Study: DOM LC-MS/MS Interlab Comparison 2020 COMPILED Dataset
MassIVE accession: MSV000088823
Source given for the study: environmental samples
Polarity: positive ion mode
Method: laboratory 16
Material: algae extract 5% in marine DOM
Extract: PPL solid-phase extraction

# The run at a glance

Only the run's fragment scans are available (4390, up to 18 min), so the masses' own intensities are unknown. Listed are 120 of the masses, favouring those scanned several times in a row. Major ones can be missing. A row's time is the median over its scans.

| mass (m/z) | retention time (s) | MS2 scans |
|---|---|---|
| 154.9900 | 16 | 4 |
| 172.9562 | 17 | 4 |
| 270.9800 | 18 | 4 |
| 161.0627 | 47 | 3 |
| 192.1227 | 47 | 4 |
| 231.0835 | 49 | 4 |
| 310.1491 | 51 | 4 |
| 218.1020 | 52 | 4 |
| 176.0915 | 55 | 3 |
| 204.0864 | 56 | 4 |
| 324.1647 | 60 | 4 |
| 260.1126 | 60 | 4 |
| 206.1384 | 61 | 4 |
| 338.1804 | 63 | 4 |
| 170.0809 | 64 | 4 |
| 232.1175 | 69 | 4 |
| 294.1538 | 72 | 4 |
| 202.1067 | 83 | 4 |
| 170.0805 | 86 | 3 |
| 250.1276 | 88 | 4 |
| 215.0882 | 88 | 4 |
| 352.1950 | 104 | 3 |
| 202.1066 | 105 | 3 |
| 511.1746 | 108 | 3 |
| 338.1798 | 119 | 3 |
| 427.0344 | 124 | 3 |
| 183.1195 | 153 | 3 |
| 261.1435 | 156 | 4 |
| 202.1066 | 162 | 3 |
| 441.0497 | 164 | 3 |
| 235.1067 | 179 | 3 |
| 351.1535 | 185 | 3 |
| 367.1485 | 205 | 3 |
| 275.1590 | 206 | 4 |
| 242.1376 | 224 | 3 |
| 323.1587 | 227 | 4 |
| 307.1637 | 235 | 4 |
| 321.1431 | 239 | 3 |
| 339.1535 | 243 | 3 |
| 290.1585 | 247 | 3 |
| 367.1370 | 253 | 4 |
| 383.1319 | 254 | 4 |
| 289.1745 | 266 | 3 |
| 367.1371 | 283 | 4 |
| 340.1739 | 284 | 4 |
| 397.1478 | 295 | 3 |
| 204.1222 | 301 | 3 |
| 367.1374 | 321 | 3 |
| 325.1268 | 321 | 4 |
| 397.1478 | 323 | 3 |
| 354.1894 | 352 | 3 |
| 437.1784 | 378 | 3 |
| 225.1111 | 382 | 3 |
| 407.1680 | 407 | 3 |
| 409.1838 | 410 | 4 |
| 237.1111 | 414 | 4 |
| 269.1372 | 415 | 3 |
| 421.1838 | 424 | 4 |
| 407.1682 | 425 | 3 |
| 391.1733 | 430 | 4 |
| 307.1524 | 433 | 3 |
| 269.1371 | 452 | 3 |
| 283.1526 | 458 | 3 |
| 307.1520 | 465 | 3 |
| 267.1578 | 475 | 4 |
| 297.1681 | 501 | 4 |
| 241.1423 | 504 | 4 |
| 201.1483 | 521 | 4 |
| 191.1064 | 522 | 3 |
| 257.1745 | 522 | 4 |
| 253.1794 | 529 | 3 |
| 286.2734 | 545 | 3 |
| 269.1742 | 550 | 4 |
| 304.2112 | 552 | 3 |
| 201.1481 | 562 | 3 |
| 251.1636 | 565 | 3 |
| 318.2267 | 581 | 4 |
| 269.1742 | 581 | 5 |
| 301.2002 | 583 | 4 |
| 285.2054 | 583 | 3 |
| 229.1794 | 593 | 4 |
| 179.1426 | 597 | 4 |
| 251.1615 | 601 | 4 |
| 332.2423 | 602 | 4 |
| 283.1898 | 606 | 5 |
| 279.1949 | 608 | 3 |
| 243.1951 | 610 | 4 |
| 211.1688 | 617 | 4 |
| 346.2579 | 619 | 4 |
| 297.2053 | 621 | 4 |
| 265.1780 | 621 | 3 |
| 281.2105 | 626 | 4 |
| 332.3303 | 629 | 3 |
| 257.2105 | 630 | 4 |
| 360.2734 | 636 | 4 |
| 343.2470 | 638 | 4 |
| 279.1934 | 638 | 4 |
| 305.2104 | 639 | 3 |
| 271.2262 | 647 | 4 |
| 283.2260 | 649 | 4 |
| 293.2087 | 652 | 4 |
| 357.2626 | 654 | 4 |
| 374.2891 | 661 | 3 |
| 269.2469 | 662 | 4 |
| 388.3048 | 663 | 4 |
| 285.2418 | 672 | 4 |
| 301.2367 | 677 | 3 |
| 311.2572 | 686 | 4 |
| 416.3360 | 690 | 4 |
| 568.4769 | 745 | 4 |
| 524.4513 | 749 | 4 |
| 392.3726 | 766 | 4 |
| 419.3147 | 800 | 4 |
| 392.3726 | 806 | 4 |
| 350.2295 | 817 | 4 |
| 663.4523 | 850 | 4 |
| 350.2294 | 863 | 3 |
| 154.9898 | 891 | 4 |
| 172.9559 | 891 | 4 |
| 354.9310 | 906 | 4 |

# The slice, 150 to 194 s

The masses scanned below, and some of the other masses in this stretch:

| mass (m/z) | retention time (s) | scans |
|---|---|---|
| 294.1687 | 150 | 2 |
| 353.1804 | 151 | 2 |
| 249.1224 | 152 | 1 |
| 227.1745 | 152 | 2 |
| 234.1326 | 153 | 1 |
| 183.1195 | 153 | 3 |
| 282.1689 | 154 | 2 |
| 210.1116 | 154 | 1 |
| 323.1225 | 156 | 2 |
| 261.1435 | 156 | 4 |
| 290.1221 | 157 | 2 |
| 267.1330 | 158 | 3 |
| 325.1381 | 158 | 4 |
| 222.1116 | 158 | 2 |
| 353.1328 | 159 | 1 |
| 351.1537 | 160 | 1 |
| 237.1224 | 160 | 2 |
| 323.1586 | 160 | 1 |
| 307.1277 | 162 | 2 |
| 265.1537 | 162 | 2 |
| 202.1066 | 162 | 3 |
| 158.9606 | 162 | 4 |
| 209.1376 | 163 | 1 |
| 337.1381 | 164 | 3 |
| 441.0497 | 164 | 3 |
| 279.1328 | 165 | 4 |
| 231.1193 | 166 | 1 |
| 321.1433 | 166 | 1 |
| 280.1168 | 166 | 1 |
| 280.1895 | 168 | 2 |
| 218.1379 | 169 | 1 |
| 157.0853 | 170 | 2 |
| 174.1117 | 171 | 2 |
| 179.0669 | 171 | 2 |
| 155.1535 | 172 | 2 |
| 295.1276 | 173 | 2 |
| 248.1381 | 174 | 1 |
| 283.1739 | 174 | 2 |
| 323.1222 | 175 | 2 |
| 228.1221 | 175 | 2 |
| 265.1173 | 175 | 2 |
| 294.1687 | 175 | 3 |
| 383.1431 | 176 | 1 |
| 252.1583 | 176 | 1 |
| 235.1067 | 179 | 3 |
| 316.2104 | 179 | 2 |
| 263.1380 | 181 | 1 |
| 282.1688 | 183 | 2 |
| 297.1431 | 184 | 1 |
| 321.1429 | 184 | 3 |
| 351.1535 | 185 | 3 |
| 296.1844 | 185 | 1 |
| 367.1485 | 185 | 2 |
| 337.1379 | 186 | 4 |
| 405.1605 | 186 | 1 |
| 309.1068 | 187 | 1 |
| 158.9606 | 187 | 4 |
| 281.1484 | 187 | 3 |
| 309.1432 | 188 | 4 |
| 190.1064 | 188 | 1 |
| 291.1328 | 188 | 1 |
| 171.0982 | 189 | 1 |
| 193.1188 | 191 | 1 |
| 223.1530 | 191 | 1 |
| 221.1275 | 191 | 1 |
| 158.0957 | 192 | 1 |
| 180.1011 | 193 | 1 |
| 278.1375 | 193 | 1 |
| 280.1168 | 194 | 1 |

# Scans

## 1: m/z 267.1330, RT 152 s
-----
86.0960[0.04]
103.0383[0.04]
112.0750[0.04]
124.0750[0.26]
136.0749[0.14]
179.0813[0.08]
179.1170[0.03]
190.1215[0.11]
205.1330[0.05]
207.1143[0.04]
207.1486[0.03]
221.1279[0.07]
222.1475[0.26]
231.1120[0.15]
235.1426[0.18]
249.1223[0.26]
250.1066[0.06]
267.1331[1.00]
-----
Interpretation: The ion is C13H19N2O4+. Confidence 0.92.
Annotated peaks: 86.0960 C5H12N+ (C8H7NO4 lost) | 103.0383 C4H7O3+ (C9H12N2O lost) | 112.0750 C6H10NO+ (C7H9NO3 lost) | 124.0750 C7H10NO+ (C6H9NO3 lost) | 136.0749 C8H10NO+ (C5H9NO3 lost) | 179.0813 C9H11N2O2+ (C4H8O2 lost) | 179.1170 C10H15N2O+ (C3H4O3 lost) | 190.1215 C12H16NO+ (CH3NO3 lost) | 205.1330 C12H17N2O+ (CH2O3 lost) | 221.1279 C12H17N2O2+ (CH2O2 lost) | 231.1120 C13H15N2O2+ (2 H2O lost) | 249.1223 C13H17N2O3+ (H2O lost) | 250.1066 C13H16NO4+ (NH3 lost) | 267.1331 precursor

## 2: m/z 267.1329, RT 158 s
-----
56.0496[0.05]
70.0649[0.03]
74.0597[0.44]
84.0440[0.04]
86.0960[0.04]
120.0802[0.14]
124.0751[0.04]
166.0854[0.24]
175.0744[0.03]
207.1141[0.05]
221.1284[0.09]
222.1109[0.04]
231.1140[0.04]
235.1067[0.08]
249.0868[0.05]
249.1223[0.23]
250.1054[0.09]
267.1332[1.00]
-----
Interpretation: [M+H]+ of C13H18N2O4; probably H-Thr-Phe-OH, CC(O)C(N)C(=O)NC(Cc1ccccc1)C(=O)O or a near isomer. Confidence 0.81.
Annotated peaks: 56.0496 C3H6N+ | 70.0649 C4H8N+ (C9H11NO4 lost) | 74.0597 C3H8NO+ (C10H11NO3 lost) | 84.0440 C4H6NO+ (C9H13NO3 lost) | 86.0960 C5H12N+ (C8H7NO4 lost) | 120.0802 C8H10N+ (C5H9NO4 lost) | 124.0751 C7H10NO+ (C6H9NO3 lost) | 166.0854 C9H12NO2+ (C4H7NO2 lost) | 175.0744 C11H11O2+ (C2H8N2O2 lost) | 221.1284 C12H17N2O2+ (CH2O2 lost) | 222.1109 C12H16NO3+ (CH3NO lost) | 235.1067 C12H15N2O3+ (CH4O lost) | 249.1223 C13H17N2O3+ (H2O lost) | 250.1054 C13H16NO4+ (NH3 lost) | 267.1332 precursor
Possible structures for C13H18N2O4 [M+H]+ (probability): H-Thr-Phe-OH, CC(O)C(N)C(=O)NC(Cc1ccccc1)C(=O)O: 0.50 | other: 0.50

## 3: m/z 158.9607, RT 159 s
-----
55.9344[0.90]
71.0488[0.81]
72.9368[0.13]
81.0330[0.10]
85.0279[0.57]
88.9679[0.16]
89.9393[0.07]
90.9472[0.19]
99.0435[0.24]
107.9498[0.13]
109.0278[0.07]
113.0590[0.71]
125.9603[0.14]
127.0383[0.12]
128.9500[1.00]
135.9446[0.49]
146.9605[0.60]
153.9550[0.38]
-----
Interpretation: Reads as inorganic or metal-containing ion. Confidence 0.80.

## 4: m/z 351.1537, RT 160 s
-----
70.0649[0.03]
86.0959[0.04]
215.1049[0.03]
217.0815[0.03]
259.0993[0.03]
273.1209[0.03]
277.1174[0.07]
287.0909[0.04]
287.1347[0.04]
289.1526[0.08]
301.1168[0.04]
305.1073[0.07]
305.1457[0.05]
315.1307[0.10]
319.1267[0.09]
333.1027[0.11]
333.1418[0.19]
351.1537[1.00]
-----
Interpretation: Tentative composition C17H23N2O6+. Confidence 0.85.
Annotated peaks: 70.0649 C4H8N+ | 86.0959 C5H12N+ | 217.0815 C8H13N2O5+ (C9H10O lost) | 273.1209 C12H19NO6+• | 277.1174 C14H17N2O4+ (C3H6O2 lost) | 287.0909 C16H15O5+ | 287.1347 C13H21NO6+• | 289.1526 C16H21N2O3+ (CH2O3 lost) | 301.1168 C16H17N2O4+ | 319.1267 C16H19N2O5+ (CH4O lost) | 351.1537 precursor

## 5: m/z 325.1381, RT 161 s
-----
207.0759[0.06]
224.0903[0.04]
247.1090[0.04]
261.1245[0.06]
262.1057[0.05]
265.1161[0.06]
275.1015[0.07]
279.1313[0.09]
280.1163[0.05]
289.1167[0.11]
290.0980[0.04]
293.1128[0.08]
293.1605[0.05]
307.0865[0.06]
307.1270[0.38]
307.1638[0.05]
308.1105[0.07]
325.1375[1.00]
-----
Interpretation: C15H21N2O6+; most likely C15H20N2O6 as [M+H]+. No structure assigned. Confidence 0.71.
Annotated peaks: 207.0759 C10H11N2O3+ (C5H10O3 lost) | 224.0903 C11H14NO4+ (C4H7NO2 lost) | 262.1057 C14H16NO4+ (CH5NO2 lost) | 275.1015 C14H15N2O4+ | 280.1163 C14H18NO5+ (CH3NO lost) | 289.1167 C15H17N2O4+ (2 H2O lost) | 293.1128 C14H17N2O5+ (CH4O lost) | 307.1270 C15H19N2O5+ (H2O lost) | 308.1105 C15H18NO6+ (NH3 lost) | 325.1375 precursor

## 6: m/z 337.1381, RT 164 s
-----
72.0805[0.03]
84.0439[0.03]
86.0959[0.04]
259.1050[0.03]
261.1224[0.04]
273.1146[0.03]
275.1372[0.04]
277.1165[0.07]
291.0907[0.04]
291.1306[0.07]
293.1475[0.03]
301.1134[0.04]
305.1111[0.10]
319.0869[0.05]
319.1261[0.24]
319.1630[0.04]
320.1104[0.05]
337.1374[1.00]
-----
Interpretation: Tentative composition C16H21N2O6+. Confidence 0.60.
Annotated peaks: 72.0805 C4H10N+ | 84.0439 C4H6NO+ | 86.0959 C5H12N+ | 259.1050 C11H17NO6+• | 261.1224 C14H17N2O3+ (C2H4O3 lost) | 275.1372 C15H19N2O3+ (CH2O3 lost) | 277.1165 C14H17N2O4+ (C2H4O2 lost) | 293.1475 C15H21N2O4+ (CO2 lost) | 305.1111 C15H17N2O5+ (CH4O lost) | 320.1104 C16H18NO6+ (NH3 lost) | 337.1374 precursor

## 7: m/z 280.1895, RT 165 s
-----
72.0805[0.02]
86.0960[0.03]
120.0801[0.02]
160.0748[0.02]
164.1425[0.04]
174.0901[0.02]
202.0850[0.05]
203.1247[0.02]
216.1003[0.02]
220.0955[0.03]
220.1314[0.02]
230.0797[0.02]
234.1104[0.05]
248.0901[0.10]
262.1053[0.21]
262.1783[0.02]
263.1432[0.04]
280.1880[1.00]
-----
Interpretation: Reads as calcium adduct ion (CaC10H30N3O3+). Confidence 0.55.

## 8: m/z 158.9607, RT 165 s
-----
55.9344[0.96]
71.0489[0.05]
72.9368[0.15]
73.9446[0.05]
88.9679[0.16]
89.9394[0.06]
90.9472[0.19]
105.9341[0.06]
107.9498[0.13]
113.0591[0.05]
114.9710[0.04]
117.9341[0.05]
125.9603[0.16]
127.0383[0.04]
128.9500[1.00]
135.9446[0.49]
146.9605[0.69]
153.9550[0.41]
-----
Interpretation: Reads as inorganic or metal-containing ion. Confidence 0.80.

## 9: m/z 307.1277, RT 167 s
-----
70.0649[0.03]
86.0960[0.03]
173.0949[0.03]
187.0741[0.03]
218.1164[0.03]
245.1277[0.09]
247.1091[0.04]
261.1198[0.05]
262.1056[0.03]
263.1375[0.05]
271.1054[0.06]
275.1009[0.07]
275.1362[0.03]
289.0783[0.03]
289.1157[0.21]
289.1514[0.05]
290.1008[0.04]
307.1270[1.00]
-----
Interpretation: Tentative composition C15H19N2O5+. Confidence 0.80.
Annotated peaks: 70.0649 C4H8N+ | 86.0960 C5H12N+ | 173.0949 C12H13O+ (C3H6N2O4 lost) | 187.0741 C12H11O2+ (C3H8N2O3 lost) | 218.1164 C13H16NO2+ (C2H3NO3 lost) | 245.1277 C14H17N2O2+ (CH2O3 lost) | 262.1056 C14H16NO4+ (CH3NO lost) | 263.1375 C14H19N2O3+ (CO2 lost) | 275.1009 C14H15N2O4+ (CH4O lost) | 290.1008 C15H16NO5+ (NH3 lost) | 307.1270 precursor

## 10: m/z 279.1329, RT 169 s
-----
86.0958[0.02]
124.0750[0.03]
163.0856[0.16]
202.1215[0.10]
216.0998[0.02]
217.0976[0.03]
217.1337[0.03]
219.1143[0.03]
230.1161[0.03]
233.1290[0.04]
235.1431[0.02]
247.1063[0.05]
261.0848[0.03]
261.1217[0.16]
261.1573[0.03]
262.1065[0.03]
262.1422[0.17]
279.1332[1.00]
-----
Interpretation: The ion is C14H19N2O4+. Confidence 0.95.
Annotated peaks: 86.0958 C5H12N+ (C9H7NO4 lost) | 124.0750 C7H10NO+ (C7H9NO3 lost) | 163.0856 C9H11N2O+ (C5H8O3 lost) | 202.1215 C13H16NO+ (CH3NO3 lost) | 217.1337 C13H17N2O+ (CH2O3 lost) | 235.1431 C13H19N2O2+ (CO2 lost) | 247.1063 C13H15N2O3+ (CH4O lost) | 261.1217 C14H17N2O3+ (H2O lost) | 262.1065 C14H16NO4+ (NH3 lost) | 279.1332 precursor

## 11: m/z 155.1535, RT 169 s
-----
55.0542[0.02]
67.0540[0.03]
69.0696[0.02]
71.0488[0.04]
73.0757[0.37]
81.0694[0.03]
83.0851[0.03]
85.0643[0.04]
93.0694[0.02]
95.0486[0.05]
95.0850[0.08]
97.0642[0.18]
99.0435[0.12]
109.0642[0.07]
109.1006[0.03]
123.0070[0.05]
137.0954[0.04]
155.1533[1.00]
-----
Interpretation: C9H19N2+; most likely C9H18N2 as [M+H]+. No structure assigned.

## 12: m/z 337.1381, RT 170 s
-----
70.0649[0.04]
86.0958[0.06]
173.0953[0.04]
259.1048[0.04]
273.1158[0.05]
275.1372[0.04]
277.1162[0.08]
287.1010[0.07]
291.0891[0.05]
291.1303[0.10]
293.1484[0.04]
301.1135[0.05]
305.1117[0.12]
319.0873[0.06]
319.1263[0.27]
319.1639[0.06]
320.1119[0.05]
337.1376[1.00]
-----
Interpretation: The ion is C16H21N2O6+. A better scan would help confirm this. Confidence 0.96.
Annotated peaks: 70.0649 C4H8N+ | 86.0958 C5H12N+ | 173.0953 C12H13O+ (C4H8N2O5 lost) | 259.1048 C11H17NO6+• | 275.1372 C15H19N2O3+ (CH2O3 lost) | 277.1162 C14H17N2O4+ (C2H4O2 lost) | 287.1010 C15H15N2O4+ | 293.1484 C15H21N2O4+ (CO2 lost) | 305.1117 C15H17N2O5+ (CH4O lost) | 320.1119 C16H18NO6+ (NH3 lost) | 337.1376 precursor

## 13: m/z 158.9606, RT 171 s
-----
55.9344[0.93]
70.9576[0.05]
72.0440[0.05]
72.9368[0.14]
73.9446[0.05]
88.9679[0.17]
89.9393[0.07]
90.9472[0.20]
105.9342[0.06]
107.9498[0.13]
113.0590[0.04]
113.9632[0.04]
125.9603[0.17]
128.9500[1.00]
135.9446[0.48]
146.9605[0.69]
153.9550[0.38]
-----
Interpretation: Reads as inorganic or metal-containing ion. Confidence 0.80.

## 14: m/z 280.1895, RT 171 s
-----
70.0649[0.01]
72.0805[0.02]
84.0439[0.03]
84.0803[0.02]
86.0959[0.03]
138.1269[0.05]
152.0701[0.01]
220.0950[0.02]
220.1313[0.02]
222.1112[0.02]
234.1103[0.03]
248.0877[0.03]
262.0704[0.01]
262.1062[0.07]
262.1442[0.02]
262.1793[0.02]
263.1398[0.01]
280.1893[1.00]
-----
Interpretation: Tentative composition C16H26NO3+.

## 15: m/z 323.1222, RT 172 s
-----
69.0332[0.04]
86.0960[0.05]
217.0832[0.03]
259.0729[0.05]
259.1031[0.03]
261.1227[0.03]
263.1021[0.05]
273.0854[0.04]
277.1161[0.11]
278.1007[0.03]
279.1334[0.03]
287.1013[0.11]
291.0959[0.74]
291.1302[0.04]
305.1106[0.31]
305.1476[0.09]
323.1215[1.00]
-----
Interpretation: Tentative composition C15H19N2O6+. Confidence 0.53.
Annotated peaks: 69.0332 C4H5O+ | 86.0960 C5H12N+ | 261.1227 C14H17N2O3+ (CH2O3 lost) | 263.1021 C13H15N2O4+ (C2H4O2 lost) | 273.0854 C14H13N2O4+ | 277.1161 C14H17N2O4+ (CH2O2 lost) | 278.1007 C14H16NO5+ (CH3NO lost) | 279.1334 C14H19N2O4+ (CO2 lost) | 287.1013 C15H15N2O4+ (2 H2O lost) | 291.0959 C14H15N2O5+ (CH4O lost) | 323.1215 precursor

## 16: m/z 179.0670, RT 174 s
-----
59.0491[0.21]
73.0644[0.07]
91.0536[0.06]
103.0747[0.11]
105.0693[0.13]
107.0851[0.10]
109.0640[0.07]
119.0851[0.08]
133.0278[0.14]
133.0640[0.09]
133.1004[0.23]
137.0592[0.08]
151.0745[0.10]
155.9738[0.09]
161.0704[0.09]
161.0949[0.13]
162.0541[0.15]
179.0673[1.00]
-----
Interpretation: Tentative composition C8H12NaO3+. A better scan would help confirm this.

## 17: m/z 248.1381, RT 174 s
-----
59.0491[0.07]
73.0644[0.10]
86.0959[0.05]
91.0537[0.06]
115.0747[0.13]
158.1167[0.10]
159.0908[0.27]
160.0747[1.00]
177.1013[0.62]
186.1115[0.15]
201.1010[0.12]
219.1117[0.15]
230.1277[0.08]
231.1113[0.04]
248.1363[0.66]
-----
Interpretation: [M+H]+ of C13H17N3O2; best candidate, uncertain: 3-amino-N-[2-(5-hydroxy-1H-indol-3-yl)ethyl]propanamide, NCCC(=O)NCCc1c[nH]c2ccc(O)cc12. Confidence 0.66. Class: Indoles and derivatives.
Annotated peaks: 59.0491 C3H7O+ (C10H11N3O lost) | 73.0644 C4H9O+ (C9H9N3O lost) | 86.0959 C5H12N+ (C8H6N2O2 lost) | 91.0537 C7H7+ (C6H11N3O2 lost) | 115.0747 C6H11O2+ (C7H7N3 lost) | 159.0908 C10H11N2+ (C3H7NO2 lost) | 160.0747 C10H10NO+ (C3H8N2O lost) | 177.1013 C10H13N2O+ (C3H5NO lost) | 201.1010 C12H13N2O+ (CH5NO lost) | 219.1117 C12H15N2O2+ (CH3N lost) | 230.1277 C13H16N3O+ (H2O lost) | 231.1113 C13H15N2O2+ (NH3 lost) | 248.1363 precursor
Possible structures for C13H17N3O2 [M+H]+ (probability): 3-amino-N-[2-(5-hydroxy-1H-indol-3-yl)ethyl]propanamide, NCCC(=O)NCCc1c[nH]c2ccc(O)cc12: 0.66 | other: 0.34

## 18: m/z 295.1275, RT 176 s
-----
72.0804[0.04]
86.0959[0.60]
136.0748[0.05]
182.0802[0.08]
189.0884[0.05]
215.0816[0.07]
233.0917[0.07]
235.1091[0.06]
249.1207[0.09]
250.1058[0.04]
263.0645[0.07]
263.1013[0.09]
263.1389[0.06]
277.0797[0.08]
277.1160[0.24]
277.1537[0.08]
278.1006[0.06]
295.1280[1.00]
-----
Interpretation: C14H19N2O5+; most likely C14H18N2O5 as [M+H]+. No structure assigned. Confidence 0.76.
Annotated peaks: 72.0804 C4H10N+ | 86.0959 C5H12N+ | 136.0748 C8H10NO+ (C6H9NO4 lost) | 182.0802 C9H12NO3+ (C5H7NO2 lost) | 215.0816 C12H11N2O2+ | 233.0917 C12H13N2O3+ (C2H6O2 lost) | 250.1058 C13H16NO4+ (CH3NO lost) | 263.1013 C13H15N2O4+ (CH4O lost) | 278.1006 C14H16NO5+ (NH3 lost) | 295.1280 precursor

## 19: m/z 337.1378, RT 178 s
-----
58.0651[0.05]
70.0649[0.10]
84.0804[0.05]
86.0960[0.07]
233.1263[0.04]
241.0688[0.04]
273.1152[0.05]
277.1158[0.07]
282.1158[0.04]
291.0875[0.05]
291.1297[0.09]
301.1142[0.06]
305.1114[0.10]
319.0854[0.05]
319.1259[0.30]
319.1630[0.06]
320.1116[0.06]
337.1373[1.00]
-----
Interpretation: The ion is C16H21N2O6+. A better scan would help confirm this. Confidence 0.97.
Annotated peaks: 58.0651 C3H8N+ | 70.0649 C4H8N+ | 84.0804 C5H10N+ | 86.0960 C5H12N+ | 241.0688 C11H13O6+ (C5H8N2 lost) | 305.1114 C15H17N2O5+ (CH4O lost) | 320.1116 C16H18NO6+ (NH3 lost) | 337.1373 precursor

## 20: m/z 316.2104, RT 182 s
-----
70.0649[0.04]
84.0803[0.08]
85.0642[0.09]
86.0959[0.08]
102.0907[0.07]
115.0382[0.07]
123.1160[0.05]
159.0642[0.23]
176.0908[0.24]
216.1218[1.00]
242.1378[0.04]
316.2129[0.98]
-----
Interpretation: Tentative formulas, best first: C16H30NO5+, score 0.87. If right, neutral C16H29NO5, [M+H]+. Under C16H30NO5+: assigned product ions: 242.1378 C12H20NO4+, 216.1218 C10H18NO4+, 176.0908 C7H14NO4+, 159.0642 C7H11O4+, 123.1160 C9H15+, 115.0382 C5H7O3+, 102.0907 C5H12NO+, 86.0959 C5H12N+, 85.0642 C5H9O+, 84.0803 C5H10N+, 70.0649 C4H8N+.

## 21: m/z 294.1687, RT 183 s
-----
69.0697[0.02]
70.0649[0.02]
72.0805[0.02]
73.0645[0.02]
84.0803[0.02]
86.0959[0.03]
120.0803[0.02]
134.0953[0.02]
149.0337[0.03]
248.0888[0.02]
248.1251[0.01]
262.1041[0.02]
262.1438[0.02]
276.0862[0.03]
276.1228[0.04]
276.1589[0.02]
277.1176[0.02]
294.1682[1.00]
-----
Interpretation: Tentative composition C16H24NO4+. Confidence 0.65.
Annotated peaks: 69.0697 C5H9+ | 70.0649 C4H8N+ | 72.0805 C4H10N+ | 73.0645 C4H9O+ | 84.0803 C5H10N+ | 86.0959 C5H12N+ | 120.0803 C8H10N+ (C8H14O4 lost) | 134.0953 C9H12N+ (C7H12O4 lost) | 262.1438 C15H20NO3+ (CH4O lost) | 276.1589 C16H22NO3+ (H2O lost) | 294.1682 precursor

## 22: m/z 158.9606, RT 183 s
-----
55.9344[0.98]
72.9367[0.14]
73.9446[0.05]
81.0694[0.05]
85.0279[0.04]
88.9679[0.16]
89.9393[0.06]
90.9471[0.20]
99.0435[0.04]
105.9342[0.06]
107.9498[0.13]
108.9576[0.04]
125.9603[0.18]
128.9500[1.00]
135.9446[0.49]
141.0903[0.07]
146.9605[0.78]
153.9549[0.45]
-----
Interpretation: Reads as inorganic or metal-containing ion. Confidence 0.80.

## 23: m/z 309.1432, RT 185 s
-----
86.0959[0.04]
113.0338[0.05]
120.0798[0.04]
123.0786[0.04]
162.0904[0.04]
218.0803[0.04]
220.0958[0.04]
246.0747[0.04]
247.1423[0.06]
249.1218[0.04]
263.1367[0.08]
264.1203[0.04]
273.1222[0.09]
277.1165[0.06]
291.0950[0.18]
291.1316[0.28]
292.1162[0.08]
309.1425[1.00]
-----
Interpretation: The ion is C15H21N2O5+. Confidence 0.99.
Annotated peaks: 86.0959 C5H12N+ | 113.0338 C4H5N2O2+ (C11H16O3 lost) | 120.0798 C8H10N+ (C7H11NO5 lost) | 162.0904 C10H12NO+ (C5H9NO4 lost) | 218.0803 C12H12NO3+ (C3H9NO2 lost) | 220.0958 C12H14NO3+ (C3H7NO2 lost) | 246.0747 C13H12NO4+ | 247.1423 C14H19N2O2+ (CH2O3 lost) | 249.1218 C13H17N2O3+ (C2H4O2 lost) | 273.1222 C15H17N2O3+ (2 H2O lost) | 277.1165 C14H17N2O4+ (CH4O lost) | 292.1162 C15H18NO5+ (NH3 lost) | 309.1425 precursor

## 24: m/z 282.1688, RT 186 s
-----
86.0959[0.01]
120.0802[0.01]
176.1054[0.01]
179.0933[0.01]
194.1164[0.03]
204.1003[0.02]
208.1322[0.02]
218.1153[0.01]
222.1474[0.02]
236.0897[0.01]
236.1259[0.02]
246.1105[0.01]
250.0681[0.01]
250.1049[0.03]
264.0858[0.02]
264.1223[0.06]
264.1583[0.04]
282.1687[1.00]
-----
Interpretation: C15H24NO4+; most likely C15H23NO4 as [M+H]+. No structure assigned. Confidence 0.84.
Annotated peaks: 86.0959 C5H12N+ (C10H12O4 lost) | 120.0802 C8H10N+ (C7H14O4 lost) | 179.0933 C10H13NO2+• | 194.1164 C11H16NO2+ (C4H8O2 lost) | 204.1003 C12H14NO2+ | 208.1322 C12H18NO2+ (C3H6O2 lost) | 222.1474 C13H20NO2+ (C2H4O2 lost) | 264.1583 C15H22NO3+ (H2O lost) | 282.1687 precursor

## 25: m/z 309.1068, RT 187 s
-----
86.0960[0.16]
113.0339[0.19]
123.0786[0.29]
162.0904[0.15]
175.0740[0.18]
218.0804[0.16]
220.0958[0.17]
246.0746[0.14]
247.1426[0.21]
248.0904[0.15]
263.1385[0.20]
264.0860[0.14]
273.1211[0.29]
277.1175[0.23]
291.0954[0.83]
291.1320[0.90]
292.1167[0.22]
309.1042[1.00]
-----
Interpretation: Tentative composition C14H17N2O6+. Confidence 0.76.
Annotated peaks: 86.0960 C5H12N+ | 113.0339 C4H5N2O2+ (C10H12O4 lost) | 162.0904 C10H12NO+ (C4H5NO5 lost) | 175.0740 C11H11O2+ (C3H6N2O4 lost) | 218.0804 C12H12NO3+ (C2H5NO3 lost) | 220.0958 C12H14NO3+ (C2H3NO3 lost) | 246.0746 C13H12NO4+ (CH5NO2 lost) | 248.0904 C13H14NO4+ (CH3NO2 lost) | 264.0860 C13H14NO5+ (CH3NO lost) | 291.0954 C14H15N2O5+ (H2O lost) | 309.1042 precursor

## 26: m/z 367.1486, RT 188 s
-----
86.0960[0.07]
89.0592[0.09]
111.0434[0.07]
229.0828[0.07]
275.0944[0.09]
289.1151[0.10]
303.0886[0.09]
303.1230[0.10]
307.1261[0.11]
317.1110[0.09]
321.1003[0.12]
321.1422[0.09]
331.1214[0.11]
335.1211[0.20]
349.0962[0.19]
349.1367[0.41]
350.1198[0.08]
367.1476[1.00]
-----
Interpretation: C17H23N2O7+; most likely C17H22N2O7 as [M+H]+. No structure assigned. A better scan would help confirm this. Confidence 0.75.
Annotated peaks: 86.0960 C5H12N+ | 89.0592 C4H9O2+ | 111.0434 C6H7O2+ | 289.1151 C12H19NO7+• | 317.1110 C16H17N2O5+ | 321.1422 C16H21N2O5+ (CH2O2 lost) | 349.1367 C17H21N2O6+ (H2O lost) | 367.1476 precursor

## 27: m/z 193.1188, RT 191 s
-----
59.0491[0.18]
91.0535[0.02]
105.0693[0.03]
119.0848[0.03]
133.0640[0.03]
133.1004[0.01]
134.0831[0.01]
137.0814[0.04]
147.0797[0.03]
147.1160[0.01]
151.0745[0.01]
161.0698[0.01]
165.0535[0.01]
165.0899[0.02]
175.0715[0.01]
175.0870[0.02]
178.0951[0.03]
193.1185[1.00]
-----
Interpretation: Tentative composition C8H13N6+. This spectrum alone may not be enough to confirm it.

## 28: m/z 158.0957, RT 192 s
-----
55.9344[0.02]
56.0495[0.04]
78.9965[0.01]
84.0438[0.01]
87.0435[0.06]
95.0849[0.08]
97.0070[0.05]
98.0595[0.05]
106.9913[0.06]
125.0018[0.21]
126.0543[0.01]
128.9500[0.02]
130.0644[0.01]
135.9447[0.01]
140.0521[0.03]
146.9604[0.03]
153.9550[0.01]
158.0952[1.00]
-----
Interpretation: Tentative composition C11H12N+. Another ion of the same compound would help confirm this.

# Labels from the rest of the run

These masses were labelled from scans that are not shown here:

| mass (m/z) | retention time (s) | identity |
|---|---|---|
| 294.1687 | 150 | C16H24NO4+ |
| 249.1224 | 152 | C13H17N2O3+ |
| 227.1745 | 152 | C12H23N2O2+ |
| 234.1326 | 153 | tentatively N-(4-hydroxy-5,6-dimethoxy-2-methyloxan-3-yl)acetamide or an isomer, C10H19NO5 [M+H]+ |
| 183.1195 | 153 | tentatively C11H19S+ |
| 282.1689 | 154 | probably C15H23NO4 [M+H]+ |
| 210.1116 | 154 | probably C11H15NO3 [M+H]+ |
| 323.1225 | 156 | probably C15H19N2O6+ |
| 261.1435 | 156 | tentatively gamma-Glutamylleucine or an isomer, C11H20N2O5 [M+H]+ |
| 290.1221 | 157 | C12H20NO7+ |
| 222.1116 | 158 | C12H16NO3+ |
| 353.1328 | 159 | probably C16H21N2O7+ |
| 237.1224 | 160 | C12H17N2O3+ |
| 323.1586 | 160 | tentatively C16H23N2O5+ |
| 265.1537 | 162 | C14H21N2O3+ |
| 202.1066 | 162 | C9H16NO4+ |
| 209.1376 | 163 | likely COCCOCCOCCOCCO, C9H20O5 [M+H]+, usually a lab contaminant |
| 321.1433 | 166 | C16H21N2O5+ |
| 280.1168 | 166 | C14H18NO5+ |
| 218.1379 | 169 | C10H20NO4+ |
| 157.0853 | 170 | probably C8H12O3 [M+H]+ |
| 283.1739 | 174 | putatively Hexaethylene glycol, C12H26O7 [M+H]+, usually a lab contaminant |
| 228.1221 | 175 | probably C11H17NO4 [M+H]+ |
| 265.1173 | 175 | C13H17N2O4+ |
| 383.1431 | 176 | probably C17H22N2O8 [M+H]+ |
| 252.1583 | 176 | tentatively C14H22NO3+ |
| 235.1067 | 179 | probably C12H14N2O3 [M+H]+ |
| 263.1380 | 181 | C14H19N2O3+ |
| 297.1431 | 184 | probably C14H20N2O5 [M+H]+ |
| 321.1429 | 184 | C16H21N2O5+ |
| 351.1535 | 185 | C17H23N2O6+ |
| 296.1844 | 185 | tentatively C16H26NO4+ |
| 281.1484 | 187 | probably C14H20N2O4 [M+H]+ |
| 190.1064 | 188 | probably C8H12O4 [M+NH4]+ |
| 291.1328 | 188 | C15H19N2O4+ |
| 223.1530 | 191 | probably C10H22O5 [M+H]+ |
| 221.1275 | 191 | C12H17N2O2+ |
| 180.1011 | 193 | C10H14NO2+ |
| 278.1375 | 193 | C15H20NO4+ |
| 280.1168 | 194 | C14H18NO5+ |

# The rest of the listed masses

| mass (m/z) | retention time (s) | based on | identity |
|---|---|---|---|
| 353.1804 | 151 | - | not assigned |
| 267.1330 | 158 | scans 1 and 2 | likely H-Thr-Phe-OH or an isomer, C13H18N2O4 [M+H]+ |
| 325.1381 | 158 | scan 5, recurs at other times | probably C15H20N2O6 [M+H]+ (perhaps background, or a peak's tail) |
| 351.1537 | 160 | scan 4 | tentatively C17H23N2O6+ |
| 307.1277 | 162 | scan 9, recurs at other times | tentatively C15H19N2O5+ (perhaps background, or a peak's tail) |
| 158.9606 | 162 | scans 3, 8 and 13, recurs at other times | probably an inorganic or metal-containing ion (perhaps background, or a peak's tail) |
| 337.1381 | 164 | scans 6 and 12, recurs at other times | tentatively C16H21N2O6+ (perhaps background, or a peak's tail) |
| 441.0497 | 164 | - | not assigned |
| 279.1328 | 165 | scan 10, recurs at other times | C14H19N2O4+ (perhaps background, or a peak's tail) |
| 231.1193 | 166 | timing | probably [M+Na]+ of the molecule that gives 209.1376 (likely COCCOCCOCCOCCO), usually a lab contaminant |
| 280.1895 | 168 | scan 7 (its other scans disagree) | probably a calcium adduct ion |
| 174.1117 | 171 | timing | probably [M+NH4]+ of the molecule that gives 157.0853 (C8H12O3) |
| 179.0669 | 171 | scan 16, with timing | probably [M+Na]+ of the molecule that gives 157.0853 (C8H12O3) |
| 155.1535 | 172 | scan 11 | probably C9H18N2 [M+H]+ |
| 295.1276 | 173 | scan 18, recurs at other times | probably C14H18N2O5 [M+H]+ (perhaps background, or a peak's tail) |
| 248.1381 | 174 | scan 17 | tentatively 3-amino-N-[2-(5-hydroxy-1H-indol-3-yl)ethyl]propanamide, C13H17N3O2 [M+H]+ |
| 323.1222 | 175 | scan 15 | tentatively C15H19N2O6+ |
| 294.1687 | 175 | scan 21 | tentatively C16H24NO4+ |
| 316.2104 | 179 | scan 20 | not assigned |
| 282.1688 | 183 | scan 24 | probably C15H23NO4 [M+H]+ |
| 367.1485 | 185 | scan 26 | probably C17H22N2O7 [M+H]+ |
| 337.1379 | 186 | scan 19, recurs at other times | probably C16H21N2O6+ (perhaps background, or a peak's tail) |
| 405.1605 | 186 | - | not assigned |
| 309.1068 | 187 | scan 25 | tentatively C14H17N2O6+ |
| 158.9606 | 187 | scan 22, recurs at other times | probably an inorganic or metal-containing ion (perhaps background, or a peak's tail) |
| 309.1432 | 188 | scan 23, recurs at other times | C15H21N2O5+ (perhaps background, or a peak's tail) |
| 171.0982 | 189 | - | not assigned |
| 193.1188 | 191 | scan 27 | tentatively C8H13N6+ |
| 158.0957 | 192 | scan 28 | tentatively C11H12N+ |

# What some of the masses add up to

- At 163 s, 2 masses probably come from one molecule, likely COCCOCCOCCOCCO (C9H20O5), usually a lab contaminant: 209.1376 [M+H]+ and 231.1193 [M+Na]+.
- At 170 s, 3 masses probably come from one molecule, C8H12O3: 157.0853 [M+H]+, 179.0669 [M+Na]+ and 174.1117 [M+NH4]+.